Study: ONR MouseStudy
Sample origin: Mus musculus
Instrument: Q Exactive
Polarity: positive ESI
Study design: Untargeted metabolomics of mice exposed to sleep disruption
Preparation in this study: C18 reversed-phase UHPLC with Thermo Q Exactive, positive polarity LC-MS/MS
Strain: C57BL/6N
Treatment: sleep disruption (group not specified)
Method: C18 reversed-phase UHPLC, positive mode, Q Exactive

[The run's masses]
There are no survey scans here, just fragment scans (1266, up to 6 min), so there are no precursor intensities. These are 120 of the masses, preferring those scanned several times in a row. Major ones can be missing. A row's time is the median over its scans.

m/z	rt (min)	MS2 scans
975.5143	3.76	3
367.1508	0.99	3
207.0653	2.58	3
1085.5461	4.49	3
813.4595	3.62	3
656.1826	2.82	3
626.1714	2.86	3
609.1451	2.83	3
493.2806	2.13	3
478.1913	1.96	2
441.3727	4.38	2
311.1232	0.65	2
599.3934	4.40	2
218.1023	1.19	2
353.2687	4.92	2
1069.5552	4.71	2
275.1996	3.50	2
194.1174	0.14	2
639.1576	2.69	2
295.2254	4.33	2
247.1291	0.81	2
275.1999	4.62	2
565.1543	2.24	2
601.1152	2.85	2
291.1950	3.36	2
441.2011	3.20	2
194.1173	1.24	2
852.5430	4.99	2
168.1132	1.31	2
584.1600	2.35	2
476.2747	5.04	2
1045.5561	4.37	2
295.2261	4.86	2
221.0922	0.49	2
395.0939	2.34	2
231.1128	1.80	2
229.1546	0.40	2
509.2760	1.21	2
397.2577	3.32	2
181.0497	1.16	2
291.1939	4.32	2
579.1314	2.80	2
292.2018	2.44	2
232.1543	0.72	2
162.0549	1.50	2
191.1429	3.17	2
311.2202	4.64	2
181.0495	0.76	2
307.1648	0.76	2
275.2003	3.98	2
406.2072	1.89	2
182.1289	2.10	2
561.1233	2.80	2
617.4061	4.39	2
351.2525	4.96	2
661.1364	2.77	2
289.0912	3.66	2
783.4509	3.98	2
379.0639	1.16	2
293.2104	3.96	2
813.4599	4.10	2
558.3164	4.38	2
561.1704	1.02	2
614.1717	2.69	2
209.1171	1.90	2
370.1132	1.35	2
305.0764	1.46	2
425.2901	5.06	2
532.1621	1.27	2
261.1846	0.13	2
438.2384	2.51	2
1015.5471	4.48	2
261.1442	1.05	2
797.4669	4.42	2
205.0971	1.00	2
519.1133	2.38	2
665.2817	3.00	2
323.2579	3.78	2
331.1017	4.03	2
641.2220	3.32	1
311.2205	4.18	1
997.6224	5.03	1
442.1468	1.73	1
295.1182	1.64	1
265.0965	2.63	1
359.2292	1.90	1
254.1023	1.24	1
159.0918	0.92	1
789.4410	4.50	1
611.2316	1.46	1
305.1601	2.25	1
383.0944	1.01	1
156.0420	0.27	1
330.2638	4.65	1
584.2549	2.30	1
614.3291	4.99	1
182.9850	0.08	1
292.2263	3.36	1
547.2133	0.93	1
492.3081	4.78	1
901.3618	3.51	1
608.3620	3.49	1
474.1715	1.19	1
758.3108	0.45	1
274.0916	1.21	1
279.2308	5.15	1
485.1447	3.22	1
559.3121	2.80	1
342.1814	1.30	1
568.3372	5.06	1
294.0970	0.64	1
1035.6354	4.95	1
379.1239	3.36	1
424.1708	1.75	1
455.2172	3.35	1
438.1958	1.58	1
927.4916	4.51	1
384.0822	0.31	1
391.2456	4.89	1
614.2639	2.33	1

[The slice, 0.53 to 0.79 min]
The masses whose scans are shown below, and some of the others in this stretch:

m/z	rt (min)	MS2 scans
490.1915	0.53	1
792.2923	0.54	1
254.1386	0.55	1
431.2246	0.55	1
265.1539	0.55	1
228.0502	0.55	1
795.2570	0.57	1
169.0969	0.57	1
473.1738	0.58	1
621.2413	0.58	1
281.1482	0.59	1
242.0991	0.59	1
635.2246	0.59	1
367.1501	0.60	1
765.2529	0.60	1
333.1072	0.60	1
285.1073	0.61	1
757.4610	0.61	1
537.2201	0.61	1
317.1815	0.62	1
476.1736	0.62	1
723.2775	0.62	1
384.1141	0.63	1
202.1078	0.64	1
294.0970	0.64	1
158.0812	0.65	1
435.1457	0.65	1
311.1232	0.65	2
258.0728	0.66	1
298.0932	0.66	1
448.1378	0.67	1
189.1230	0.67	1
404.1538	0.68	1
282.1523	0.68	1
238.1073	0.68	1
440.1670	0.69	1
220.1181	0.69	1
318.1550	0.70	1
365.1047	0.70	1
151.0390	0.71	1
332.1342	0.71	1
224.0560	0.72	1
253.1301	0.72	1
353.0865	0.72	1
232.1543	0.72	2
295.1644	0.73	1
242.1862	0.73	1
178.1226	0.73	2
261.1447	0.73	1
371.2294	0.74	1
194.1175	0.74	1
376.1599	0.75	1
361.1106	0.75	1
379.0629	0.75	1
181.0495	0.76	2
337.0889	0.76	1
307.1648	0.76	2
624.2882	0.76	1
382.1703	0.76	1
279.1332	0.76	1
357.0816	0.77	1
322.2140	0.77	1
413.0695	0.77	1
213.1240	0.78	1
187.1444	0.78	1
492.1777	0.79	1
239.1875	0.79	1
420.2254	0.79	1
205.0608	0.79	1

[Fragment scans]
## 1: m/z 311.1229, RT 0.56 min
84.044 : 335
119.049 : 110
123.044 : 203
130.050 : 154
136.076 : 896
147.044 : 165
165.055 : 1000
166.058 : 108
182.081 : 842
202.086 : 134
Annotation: Level 2: Glutamyltyrosine | C14H18N2O6 | [M+H]+ | c1cc(O)ccc1CC(N=C(O)CCC(N)C(=O)O)C(=O)O. Belongs to Organic acids and derivatives > Carboxylic acids and derivatives.
Assigned peaks:
202.086 C12H12NO2+
182.081 C9H12NO3+
165.055 C9H9O3+ (piece *C(Cc1ccc(O)cc1)C(=O)O)
147.044 C9H7O2+
136.076 C8H10NO+ tyrosine immonium
130.050 C5H8NO3+
123.044 C7H7O2+
119.049 C8H7O+
84.044 C4H6NO+

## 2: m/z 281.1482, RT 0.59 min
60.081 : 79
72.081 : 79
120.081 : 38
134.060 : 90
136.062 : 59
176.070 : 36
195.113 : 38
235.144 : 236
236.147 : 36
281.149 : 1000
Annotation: The ion is C14H21N2O4+. Confidence 0.98. Likely class: Carboxylic acids and derivatives.
Assigned peaks:
281.149 C14H21N2O4+ precursor
235.144 C13H19N2O2+ (loss of CH2O2)
195.113 C10H15N2O2+ (loss of C4H6O2)
176.070 C10H10NO2+
134.060 C8H8NO+
120.081 C8H10N+
72.081 C4H10N+
60.081 C3H10N+

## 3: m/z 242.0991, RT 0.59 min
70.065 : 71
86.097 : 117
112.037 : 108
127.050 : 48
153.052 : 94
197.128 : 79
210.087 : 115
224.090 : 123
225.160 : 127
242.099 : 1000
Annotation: Ion C9H17NNaO5+, likely [M+Na]+ of C9H17NO5; structure open. Confidence 0.96.
Structure candidates for C9H17NO5 [M+Na]+, most likely first:
0.27 pantothenic acid, CC(C)(CO)C(O)C(=O)NCCC(=O)O
0.73 none of these
Assigned peaks:
242.099 C9H17NNaO5+ precursor
224.090 C9H15NNaO4+ (loss of H2O)
153.052 C6H10NaO3+ (loss of C3H7NO2)
112.037 C3H7NNaO2+
86.097 C5H12N+
70.065 C4H8N+

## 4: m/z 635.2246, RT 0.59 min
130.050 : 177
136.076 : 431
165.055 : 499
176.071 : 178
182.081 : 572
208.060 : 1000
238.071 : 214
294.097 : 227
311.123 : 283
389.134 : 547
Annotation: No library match. No formula scored well. By mass alone: 130.050 C5H8NO3+.

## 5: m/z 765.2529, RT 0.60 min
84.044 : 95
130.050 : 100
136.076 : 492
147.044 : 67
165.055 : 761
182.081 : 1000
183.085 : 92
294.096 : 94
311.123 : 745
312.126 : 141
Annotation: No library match. No formula scored well. By mass alone: 130.050 C5H8NO3+, 84.044 C4H6NO+.

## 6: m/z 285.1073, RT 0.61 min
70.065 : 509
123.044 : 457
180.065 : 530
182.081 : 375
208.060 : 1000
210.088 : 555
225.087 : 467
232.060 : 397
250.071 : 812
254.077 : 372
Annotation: The ion is C12H17N2O6+. Confidence 0.99.
Assigned peaks:
250.071 C12H12NO5+ (loss of H2O + NH3)
232.060 C12H10NO4+ (loss of 2 H2O + NH3)
225.087 C10H13N2O4+ (loss of C2H4O2)
210.088 C11H14O4+•
208.060 C10H10NO4+ (loss of C2H7NO2)
182.081 C9H12NO3+
180.065 C9H10NO3+
123.044 C7H7O2+
70.065 C4H8N+

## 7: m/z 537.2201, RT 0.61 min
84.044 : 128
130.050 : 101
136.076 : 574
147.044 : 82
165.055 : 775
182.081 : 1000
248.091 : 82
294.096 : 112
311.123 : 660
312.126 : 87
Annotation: Best ion formula, uncertain: C24H33N4O10+. This ion alone may not settle the call. Confidence 0.52.
Assigned peaks:
311.123 C14H19N2O6+
294.096 C14H16NO6+
248.091 C13H14NO4+
182.081 C9H12NO3+
165.055 C9H9O3+
147.044 C9H7O2+
136.076 C8H10NO+
130.050 C5H8NO3+
84.044 C4H6NO+

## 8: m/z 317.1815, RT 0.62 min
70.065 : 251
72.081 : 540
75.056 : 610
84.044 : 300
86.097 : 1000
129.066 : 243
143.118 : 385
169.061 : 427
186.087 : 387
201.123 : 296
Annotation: Ion C13H25N4O5+, likely [M+H]+ of C13H24N4O5; structure open. Confidence 0.97. Likely class: Carboxylic acids and derivatives.
Assigned peaks:
201.123 C9H17N2O3+
186.087 C7H12N3O3+
169.061 C7H9N2O3+
143.118 C7H15N2O+
129.066 C5H9N2O2+
86.097 C5H12N+
84.044 C4H6NO+
75.056 C2H7N2O+
72.081 C4H10N+
70.065 C4H8N+

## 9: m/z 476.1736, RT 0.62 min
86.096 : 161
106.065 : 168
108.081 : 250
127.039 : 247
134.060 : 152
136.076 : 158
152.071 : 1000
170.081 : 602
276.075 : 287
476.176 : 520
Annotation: [M+H]+ of C20H29NO12; a weak lead is Cc1ncc(COC2OC(COC(=O)CC(C)(O)CC(=O)O)C(O)C(O)C2O)c(CO)c1O or something close to it. Confidence 0.51.
Structure candidates for C20H29NO12 [M+H]+, most likely first:
0.23 Cc1ncc(COC2OC(COC(=O)CC(C)(O)CC(=O)O)C(O)C(O)C2O)c(CO)c1O
0.77 none of these
Assigned peaks:
476.176 C20H30NO12+ precursor
170.081 C8H12NO3+
152.071 C8H10NO2+
136.076 C8H10NO+
134.060 C8H8NO+
127.039 C6H7O3+
108.081 C7H10N+
106.065 C7H8N+
86.096 C5H12N+

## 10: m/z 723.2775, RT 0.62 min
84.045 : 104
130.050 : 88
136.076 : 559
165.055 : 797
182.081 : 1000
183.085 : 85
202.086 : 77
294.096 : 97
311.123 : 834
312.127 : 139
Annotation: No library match. No formula scored well. By mass alone: 130.050 C5H8NO3+, 84.045 C4H6NO+.

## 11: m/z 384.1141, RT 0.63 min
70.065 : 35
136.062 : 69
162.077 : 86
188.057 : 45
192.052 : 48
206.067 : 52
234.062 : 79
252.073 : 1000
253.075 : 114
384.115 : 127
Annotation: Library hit: S-N6-succinyladenosine; C14H17N5O8; [M+H]+; O=C(O)CC(Nc1ncnc2c1ncn2C1OC(CO)C(O)C1O)C(=O)O.
Assigned peaks:
384.115 C14H18N5O8+ precursor
252.073 C9H10N5O4+ (piece *n1cnc2c(NC(CC(=O)O)C(=O)O)ncnc21)
192.052 C7H6N5O2+
188.057 C8H6N5O+
162.077 C7H8N5+
136.062 C5H6N5+ protonated adenine

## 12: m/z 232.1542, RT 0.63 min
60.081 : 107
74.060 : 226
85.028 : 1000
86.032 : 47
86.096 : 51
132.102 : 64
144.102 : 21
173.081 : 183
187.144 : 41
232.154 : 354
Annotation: [M+H]+ of CAR 4:0, C11H21NO4; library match, given at the level the spectrum supports.
Assigned peaks:
232.154 C11H22NO4+ precursor
173.081 C8H13O4+ (loss of C3H9N)
144.102 C7H14NO2+ (loss of C4H8O2)
85.028 C4H5O2+
60.081 C3H10N+

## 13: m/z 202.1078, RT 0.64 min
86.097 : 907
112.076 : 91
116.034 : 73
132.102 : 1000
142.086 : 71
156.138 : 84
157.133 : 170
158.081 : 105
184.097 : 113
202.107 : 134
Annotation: Ion C9H16NO4+, likely [M+H]+ of C9H15NO4; structure open. Confidence 0.74.
Assigned peaks:
202.107 C9H16NO4+ precursor
184.097 C9H14NO3+ (loss of H2O)
158.081 C7H12NO3+ (loss of C2H4O)
142.086 C7H12NO2+ (loss of C2H4O2)
132.102 C6H14NO2+ (loss of C3H2O2)
116.034 C4H6NO3+ (loss of C5H10O)
112.076 C6H10NO+ (loss of C3H6O3)
86.097 C5H12N+

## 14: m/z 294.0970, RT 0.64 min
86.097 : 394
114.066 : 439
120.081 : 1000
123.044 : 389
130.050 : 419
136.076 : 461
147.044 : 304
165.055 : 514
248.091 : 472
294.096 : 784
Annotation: Elutes with scan 1, and together they fit one molecule, C14H18N2O6, as [M+H]+ there and [M+H-NH3]+ here. That would make the ion C14H16NO6+.
Assigned peaks:
294.096 C14H16NO6+ precursor
248.091 C13H14NO4+ (loss of CH2O2)
165.055 C9H9O3+
147.044 C9H7O2+
136.076 C8H10NO+
130.050 C5H8NO3+
123.044 C7H7O2+
120.081 C8H10N+

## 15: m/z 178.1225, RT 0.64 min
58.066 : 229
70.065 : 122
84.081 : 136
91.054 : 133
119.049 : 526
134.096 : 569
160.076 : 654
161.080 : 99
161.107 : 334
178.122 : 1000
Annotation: The ion is C11H16NO+. Confidence 0.99.
Structure candidates for C11H16NO [M]+, most likely first:
0.40 (2-formylphenyl)methyl-trimethylazanium, C[N+](C)(C)Cc1ccccc1C=O
0.23 trimethyl(phenacyl)azanium, C[N+](C)(C)CC(=O)c1ccccc1
0.37 none of these
Assigned peaks:
178.122 C11H16NO+ precursor
134.096 C9H12N+ (loss of C2H4O)
119.049 C8H7O+ (loss of C3H9N)
91.054 C7H7+ (loss of C4H9NO)
84.081 C5H10N+ (loss of C6H6O)
70.065 C4H8N+
58.066 C3H8N+

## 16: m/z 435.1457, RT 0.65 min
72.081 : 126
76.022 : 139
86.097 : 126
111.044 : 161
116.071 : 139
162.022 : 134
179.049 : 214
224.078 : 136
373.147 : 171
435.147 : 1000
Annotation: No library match. Formula candidates: C14H31N2O9S2+ 0.12. By mass alone: 116.071 C5H10NO2+, 86.097 C5H12N+, 72.081 C4H10N+. Often a marker: 86.097 (leucine or isoleucine immonium); isomers are possible.

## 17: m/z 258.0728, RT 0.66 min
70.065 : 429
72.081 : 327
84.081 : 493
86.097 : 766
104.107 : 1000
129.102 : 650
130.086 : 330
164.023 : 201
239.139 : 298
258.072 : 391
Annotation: Elutes with scan 3, and the two masses fit one molecule, C9H17NO5, as [M+Na]+ there and [M+K]+ here. From this scan alone: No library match. No formula scored well. By mass alone: 104.107 C5H14NO+, 86.097 C5H12N+, 84.081 C5H10N+, 72.081 C4H10N+, 70.065 C4H8N+. Often a marker: 104.107 (choline), 86.097 (leucine or isoleucine immonium), 84.081 (lysine or pipecolate immonium); isomers are possible.

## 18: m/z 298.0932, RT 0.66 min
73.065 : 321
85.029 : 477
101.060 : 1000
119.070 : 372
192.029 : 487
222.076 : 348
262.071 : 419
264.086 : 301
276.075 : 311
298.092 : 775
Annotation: Best ion formula, uncertain: C13H16NO7+. This scan alone may not settle the call. Confidence 0.74.
Assigned peaks:
298.092 C13H16NO7+ precursor
262.071 C13H12NO5+ (loss of 2 H2O)
222.076 C11H12NO4+ (loss of C2H4O3)
192.029 C9H6NO4+
119.070 C5H11O3+
101.060 C5H9O2+
85.029 C4H5O2+
73.065 C4H9O+

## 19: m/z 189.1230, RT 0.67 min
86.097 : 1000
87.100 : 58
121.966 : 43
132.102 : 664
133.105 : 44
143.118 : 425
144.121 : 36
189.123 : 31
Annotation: The ion is C8H17N2O3+. Confidence 1.00. Likely class: Carboxylic acids and derivatives.
Assigned peaks:
189.123 C8H17N2O3+ precursor
143.118 C7H15N2O+ (loss of CH2O2)
132.102 C6H14NO2+ (loss of C2H3NO)
86.097 C5H12N+

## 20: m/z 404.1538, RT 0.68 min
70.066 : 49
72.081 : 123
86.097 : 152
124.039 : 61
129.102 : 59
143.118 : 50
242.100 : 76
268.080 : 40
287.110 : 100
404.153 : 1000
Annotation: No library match. No formula scored well. Neutral losses: C6H10O5 to 242.100. By mass alone: 86.097 C5H12N+, 72.081 C4H10N+, 70.066 C4H8N+. Often a marker: 86.097 (leucine or isoleucine immonium), 70.066 (proline immonium); isomers are possible.

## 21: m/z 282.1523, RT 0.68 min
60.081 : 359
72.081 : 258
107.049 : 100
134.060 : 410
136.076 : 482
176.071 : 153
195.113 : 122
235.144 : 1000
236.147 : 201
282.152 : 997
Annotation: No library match. No formula scored well. By mass alone: 72.081 C4H10N+, 60.081 C3H10N+.

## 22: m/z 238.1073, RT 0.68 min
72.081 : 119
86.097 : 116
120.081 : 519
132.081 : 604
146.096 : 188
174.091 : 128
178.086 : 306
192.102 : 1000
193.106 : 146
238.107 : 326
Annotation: Ion C12H16NO4+, likely [M+H]+ of C12H15NO4; structure open. Confidence 0.98. Likely class: Carboxylic acids and derivatives.
Structure candidates for C12H15NO4 [M+H]+, most likely first:
0.10 2-[(2-methoxyacetyl)amino]-3-phenylpropanoic acid, COCC(=O)NC(Cc1ccccc1)C(=O)O
0.05 2-(2-carboxyethylamino)-3-phenylpropanoic acid, O=C(O)CCNC(Cc1ccccc1)C(=O)O (in silico)
0.85 none of these
Assigned peaks:
238.107 C12H16NO4+ precursor
192.102 C11H14NO2+ (loss of CH2O2)
178.086 C10H12NO2+ (loss of C2H4O2)
174.091 C11H12NO+ (loss of CH2O2 + H2O)
146.096 C10H12N+ (loss of C2H4O4)
132.081 C9H10N+
120.081 C8H10N+
86.097 C5H12N+
72.081 C4H10N+

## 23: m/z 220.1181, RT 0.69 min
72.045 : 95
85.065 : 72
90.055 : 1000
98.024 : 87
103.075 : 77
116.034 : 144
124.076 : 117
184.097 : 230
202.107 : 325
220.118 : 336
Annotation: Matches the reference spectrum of pantothenic acid. Formula C9H17NO5, ion [M+H]+, structure CC(C)(CO)C(O)C(=O)NCCC(=O)O. A positional isomer or stereoisomer could give the same spectrum.
Assigned peaks:
220.118 C9H18NO5+ precursor
202.107 C9H16NO4+ (loss of H2O)
184.097 C9H14NO3+ (loss of 2 H2O)
124.076 C7H10NO+
116.034 C4H6NO3+ (piece *C(=O)NCCC(=O)O)
103.075 C5H11O2+ (piece *C(O)C(C)(C)CO)
98.024 C4H4NO2+
90.055 C3H8NO2+
85.065 C5H9O+
72.045 C3H6NO+

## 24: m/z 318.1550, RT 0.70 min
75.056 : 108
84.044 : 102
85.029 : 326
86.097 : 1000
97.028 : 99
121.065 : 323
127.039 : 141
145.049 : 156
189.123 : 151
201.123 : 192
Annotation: The ion is C14H24NO7+. Confidence 1.00.
Assigned peaks:
145.049 C6H9O4+
127.039 C6H7O3+
121.065 C8H9O+
97.028 C5H5O2+
85.029 C4H5O2+

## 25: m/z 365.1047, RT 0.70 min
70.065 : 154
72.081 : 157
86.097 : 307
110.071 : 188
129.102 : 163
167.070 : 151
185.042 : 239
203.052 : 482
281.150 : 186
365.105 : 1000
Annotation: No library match. No formula scored well. Neutral losses: C6H10O5 to 203.052, C6H12O6 to 185.042. By mass alone: 86.097 C5H12N+, 72.081 C4H10N+, 70.065 C4H8N+. Often a marker: 86.097 (leucine or isoleucine immonium), 70.065 (proline immonium); isomers are possible.

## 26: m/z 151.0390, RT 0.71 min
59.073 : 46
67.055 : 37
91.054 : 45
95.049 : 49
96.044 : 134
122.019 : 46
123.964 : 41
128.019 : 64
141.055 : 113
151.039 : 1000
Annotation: Best ion formula, uncertain: C8H7O3+.

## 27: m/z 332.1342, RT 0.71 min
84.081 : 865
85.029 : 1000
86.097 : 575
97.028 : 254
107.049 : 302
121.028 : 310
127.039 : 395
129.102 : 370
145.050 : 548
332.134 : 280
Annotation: The ion is C14H22NO8+. Confidence 1.00.
Assigned peaks:
332.134 C14H22NO8+ precursor
145.050 C6H9O4+
127.039 C6H7O3+
121.028 C7H5O2+
107.049 C7H7O+
97.028 C5H5O2+
85.029 C4H5O2+

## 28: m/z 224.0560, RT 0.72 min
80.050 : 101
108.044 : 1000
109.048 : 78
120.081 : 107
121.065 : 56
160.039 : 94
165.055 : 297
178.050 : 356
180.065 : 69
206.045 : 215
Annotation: Ion C10H10NO5+, likely [M+H]+ of C10H9NO5; structure open. Confidence 0.73.
Structure candidates for C10H9NO5 [M+H]+, most likely first:
0.09 O=Cc1ccc2n1C(CC(=O)O)C(=O)OC2 (in silico)
0.04 O=C1C=CC(=NC(CC(=O)O)C(=O)O)C=C1 (in silico)
0.87 none of these
Assigned peaks:
206.045 C10H8NO4+ (loss of H2O)
180.065 C9H10NO3+ (loss of CO2)
178.050 C9H8NO3+ (loss of CH2O2)
165.055 C9H9O3+ (loss of CHNO2)
160.039 C9H6NO2+ (loss of CH2O2 + H2O)
121.065 C8H9O+
108.044 C6H6NO+
80.050 C5H6N+

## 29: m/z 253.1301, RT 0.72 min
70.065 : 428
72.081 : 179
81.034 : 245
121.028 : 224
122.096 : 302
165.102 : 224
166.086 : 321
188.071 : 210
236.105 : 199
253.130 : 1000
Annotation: Best ion formula, uncertain: C11H17N4O3+. This scan alone may not settle the call. Confidence 0.70.
Assigned peaks:
253.130 C11H17N4O3+ precursor
166.086 C9H12NO2+ (loss of C2H5N3O)
165.102 C9H13N2O+ (loss of C2H4N2O2)
122.096 C8H12N+
121.028 C7H5O2+
81.034 C5H5O+
72.081 C4H10N+
70.065 C4H8N+

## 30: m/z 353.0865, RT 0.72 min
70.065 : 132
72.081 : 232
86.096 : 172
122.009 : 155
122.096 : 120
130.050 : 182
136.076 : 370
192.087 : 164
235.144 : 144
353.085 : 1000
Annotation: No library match. No formula scored well. By mass alone: 130.050 C5H8NO3+, 122.096 C8H12N+, 86.096 C5H12N+, 72.081 C4H10N+, 70.065 C4H8N+. Often a marker: 86.096 (leucine or isoleucine immonium), 70.065 (proline immonium); isomers are possible.

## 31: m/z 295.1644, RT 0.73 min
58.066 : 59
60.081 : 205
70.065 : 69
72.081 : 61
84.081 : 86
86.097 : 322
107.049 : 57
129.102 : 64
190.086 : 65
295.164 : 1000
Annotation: Ion C15H23N2O4+, likely [M+H]+ of C15H22N2O4; structure open. This scan alone may not settle the call. Confidence 0.71.
Assigned peaks:
295.164 C15H23N2O4+ precursor
190.086 C11H12NO2+
129.102 C6H13N2O+
107.049 C7H7O+
86.097 C5H12N+
84.081 C5H10N+
72.081 C4H10N+
70.065 C4H8N+
60.081 C3H10N+
58.066 C3H8N+

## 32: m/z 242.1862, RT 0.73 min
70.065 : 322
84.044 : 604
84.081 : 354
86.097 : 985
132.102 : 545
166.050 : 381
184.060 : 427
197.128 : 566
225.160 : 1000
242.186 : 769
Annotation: Best ion formula, uncertain: C12H24N3O2+. Confidence 0.59.
Structure candidates for C12H23N3O2 [M+H]+, most likely first:
0.18 3-(4-aminobutyl)-6-(2-methylpropyl)piperazine-2,5-dione, CC(C)CC1NC(=O)C(CCCCN)NC1=O
0.04 3-(4-aminobutyl)-6-[(2S)-butan-2-yl]piperazine-2,5-dione, CCC(C)C1NC(=O)C(CCCCN)NC1=O (in silico)
0.78 none of these
Assigned peaks:
242.186 C12H24N3O2+ precursor
225.160 C12H21N2O2+ (loss of NH3)
197.128 C10H17N2O2+ (loss of C2H7N)
132.102 C6H14NO2+
86.097 C5H12N+
84.081 C5H10N+
84.044 C4H6NO+
70.065 C4H8N+

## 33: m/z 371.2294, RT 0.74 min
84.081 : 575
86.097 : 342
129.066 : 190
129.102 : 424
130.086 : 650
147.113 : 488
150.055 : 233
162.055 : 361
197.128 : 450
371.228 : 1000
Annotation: The ion is C17H31N4O5+. Confidence 1.00. Likely class: Polypeptides.
Structure candidates, most likely first:
0.21 Pyroglutamylisoleucyllysine, CCC(C)C(NC(=O)C1CCC(=O)N1)C(=O)NC(CCCCN)C(=O)O as [M+H]+
0.07 PyroGlu-Leu-Lys, CC(C)CC(NC(=O)C1CCC(=O)N1)C(=O)NC(CCCCN)C(=O)O as [M+H]+
0.04 glutamylisoleucyllysine, CCC(C)C(NC(=O)C(N)CCC(=O)O)C(=O)NC(CCCCN)C(=O)O as [M+H-H2O]+
0.04 glutamylleucyllysine, CC(C)CC(NC(=O)C(N)CCC(=O)O)C(=O)NC(CCCCN)C(=O)O as [M+H-H2O]+
0.64 none of these
Assigned peaks:
371.228 C17H31N4O5+ precursor
197.128 C10H17N2O2+
162.055 C9H8NO2+
150.055 C8H8NO2+
147.113 C6H15N2O2+
130.086 C6H12NO2+
129.102 C6H13N2O+
129.066 C5H9N2O2+
86.097 C5H12N+
84.081 C5H10N+

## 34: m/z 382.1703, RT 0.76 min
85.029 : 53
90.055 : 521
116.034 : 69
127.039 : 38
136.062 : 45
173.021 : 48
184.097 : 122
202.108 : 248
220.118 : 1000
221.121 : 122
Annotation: [M+H]+ of C15H27NO10; a weak lead is CC(C)(COC1OC(CO)C(O)C(O)C1O)C(O)C(=O)NCCC(=O)O or something close to it. Confidence 0.66. Likely class: Fatty Acyls.
Structure candidates for C15H27NO10 [M+H]+, most likely first:
0.22 CC(C)(COC1OC(CO)C(O)C(O)C1O)C(O)C(=O)NCCC(=O)O
0.78 none of these
Assigned peaks:
220.118 C9H18NO5+
202.108 C9H16NO4+
184.097 C9H14NO3+
116.034 C4H6NO3+
90.055 C3H8NO2+
85.029 C4H5O2+

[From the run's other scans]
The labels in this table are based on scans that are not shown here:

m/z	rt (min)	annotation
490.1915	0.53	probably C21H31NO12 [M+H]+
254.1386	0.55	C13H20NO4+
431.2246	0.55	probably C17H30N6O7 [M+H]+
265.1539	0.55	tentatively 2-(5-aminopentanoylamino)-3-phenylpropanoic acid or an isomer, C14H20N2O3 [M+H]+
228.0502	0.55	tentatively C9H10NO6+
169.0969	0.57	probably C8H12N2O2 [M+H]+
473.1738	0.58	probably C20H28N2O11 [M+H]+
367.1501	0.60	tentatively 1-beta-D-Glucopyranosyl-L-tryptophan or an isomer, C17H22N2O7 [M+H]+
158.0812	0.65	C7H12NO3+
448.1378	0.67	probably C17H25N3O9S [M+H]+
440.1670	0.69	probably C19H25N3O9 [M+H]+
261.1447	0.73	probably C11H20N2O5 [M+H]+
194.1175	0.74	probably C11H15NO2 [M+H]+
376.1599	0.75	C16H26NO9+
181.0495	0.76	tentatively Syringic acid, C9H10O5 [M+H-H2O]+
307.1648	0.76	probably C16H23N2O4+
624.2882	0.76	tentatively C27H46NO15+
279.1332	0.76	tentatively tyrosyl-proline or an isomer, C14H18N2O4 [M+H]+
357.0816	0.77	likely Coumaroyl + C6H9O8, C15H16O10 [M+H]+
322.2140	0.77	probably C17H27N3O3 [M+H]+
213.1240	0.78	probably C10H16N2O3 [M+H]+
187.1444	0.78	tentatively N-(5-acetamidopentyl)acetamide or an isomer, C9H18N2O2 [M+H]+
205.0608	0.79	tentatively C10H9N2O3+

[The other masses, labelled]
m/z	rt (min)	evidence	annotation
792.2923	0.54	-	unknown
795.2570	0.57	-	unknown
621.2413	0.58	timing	probably [2M+H]+ of the molecule that gives 311.1232 (putatively Glutamyltyrosine)
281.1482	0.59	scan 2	C14H21N2O4+
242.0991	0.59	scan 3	probably C9H17NO5 [M+Na]+
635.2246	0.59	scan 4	unknown
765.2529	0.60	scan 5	unknown
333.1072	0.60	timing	probably [M+Na]+ of the molecule that gives 311.1232 (putatively Glutamyltyrosine)
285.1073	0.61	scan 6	C12H17N2O6+
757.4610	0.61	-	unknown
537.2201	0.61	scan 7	tentatively C24H33N4O10+
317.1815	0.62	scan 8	probably C13H24N4O5 [M+H]+
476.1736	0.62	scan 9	tentatively Cc1ncc(COC2OC(COC(=O)CC(C)(O)CC(=O)O)C(O)C(O)C2O)c(CO)c1O or an isomer, C20H29NO12 [M+H]+
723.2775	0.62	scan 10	unknown
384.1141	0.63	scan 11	putatively S-N6-succinyladenosine, C14H17N5O8 [M+H]+
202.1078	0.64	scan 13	probably C9H15NO4 [M+H]+
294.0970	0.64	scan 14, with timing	probably [M+H-NH3]+ of the molecule that gives 311.1232 (putatively Glutamyltyrosine)
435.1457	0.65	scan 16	unknown
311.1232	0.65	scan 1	putatively Glutamyltyrosine, C14H18N2O6 [M+H]+
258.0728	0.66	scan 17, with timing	probably [M+K]+ of the molecule that gives 220.1181 (putatively pantothenic acid)
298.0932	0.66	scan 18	tentatively C13H16NO7+
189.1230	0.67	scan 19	C8H17N2O3+
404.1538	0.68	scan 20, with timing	probably [M+Na]+ of the molecule that gives 382.1703 (C15H27NO10)
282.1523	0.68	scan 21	unknown
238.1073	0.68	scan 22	probably C12H15NO4 [M+H]+
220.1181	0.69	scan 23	putatively pantothenic acid, C9H17NO5 [M+H]+
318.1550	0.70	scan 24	C14H24NO7+
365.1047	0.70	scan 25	unknown
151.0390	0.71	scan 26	tentatively C8H7O3+
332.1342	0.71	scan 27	C14H22NO8+
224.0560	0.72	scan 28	probably C10H9NO5 [M+H]+
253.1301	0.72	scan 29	tentatively C11H17N4O3+
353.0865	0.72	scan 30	unknown
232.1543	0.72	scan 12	putatively CAR 4:0, C11H21NO4 [M+H]+
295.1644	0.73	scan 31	probably C15H22N2O4 [M+H]+
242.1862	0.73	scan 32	tentatively C12H24N3O2+
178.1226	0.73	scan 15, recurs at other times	C11H16NO+ (perhaps background, or a peak's tail)
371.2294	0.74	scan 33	C17H31N4O5+
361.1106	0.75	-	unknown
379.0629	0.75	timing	probably [M+Na]+ of the molecule that gives 357.0816 (likely Coumaroyl + C6H9O8)
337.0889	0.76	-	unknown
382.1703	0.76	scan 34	tentatively CC(C)(COC1OC(CO)C(O)C(O)C1O)C(O)C(=O)NCCC(=O)O or an isomer, C15H27NO10 [M+H]+
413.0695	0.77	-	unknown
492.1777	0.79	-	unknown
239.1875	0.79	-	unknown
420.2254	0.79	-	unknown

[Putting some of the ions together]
- At 0.65 min, 4 masses probably come from one molecule, putatively Glutamyltyrosine (C14H18N2O6): 311.1232 [M+H]+, 333.1072 [M+Na]+, 621.2413 [2M+H]+ and 294.0970 [M+H-NH3]+.
- At 0.69 min, 2 masses probably come from one molecule, putatively pantothenic acid (C9H17NO5): 220.1181 [M+H]+ and 258.0728 [M+K]+.
- At 0.76 min, 2 masses probably come from one molecule, tentatively CC(C)(COC1OC(CO)C(O)C(O)C1O)C(O)C(=O)NCCC(=O)O or an isomer (C15H27NO10): 382.1703 [M+H]+ and 404.1538 [M+Na]+.
- At 0.77 min, 2 masses probably come from one molecule, likely Coumaroyl + C6H9O8 (C15H16O10): 357.0816 [M+H]+ and 379.0629 [M+Na]+.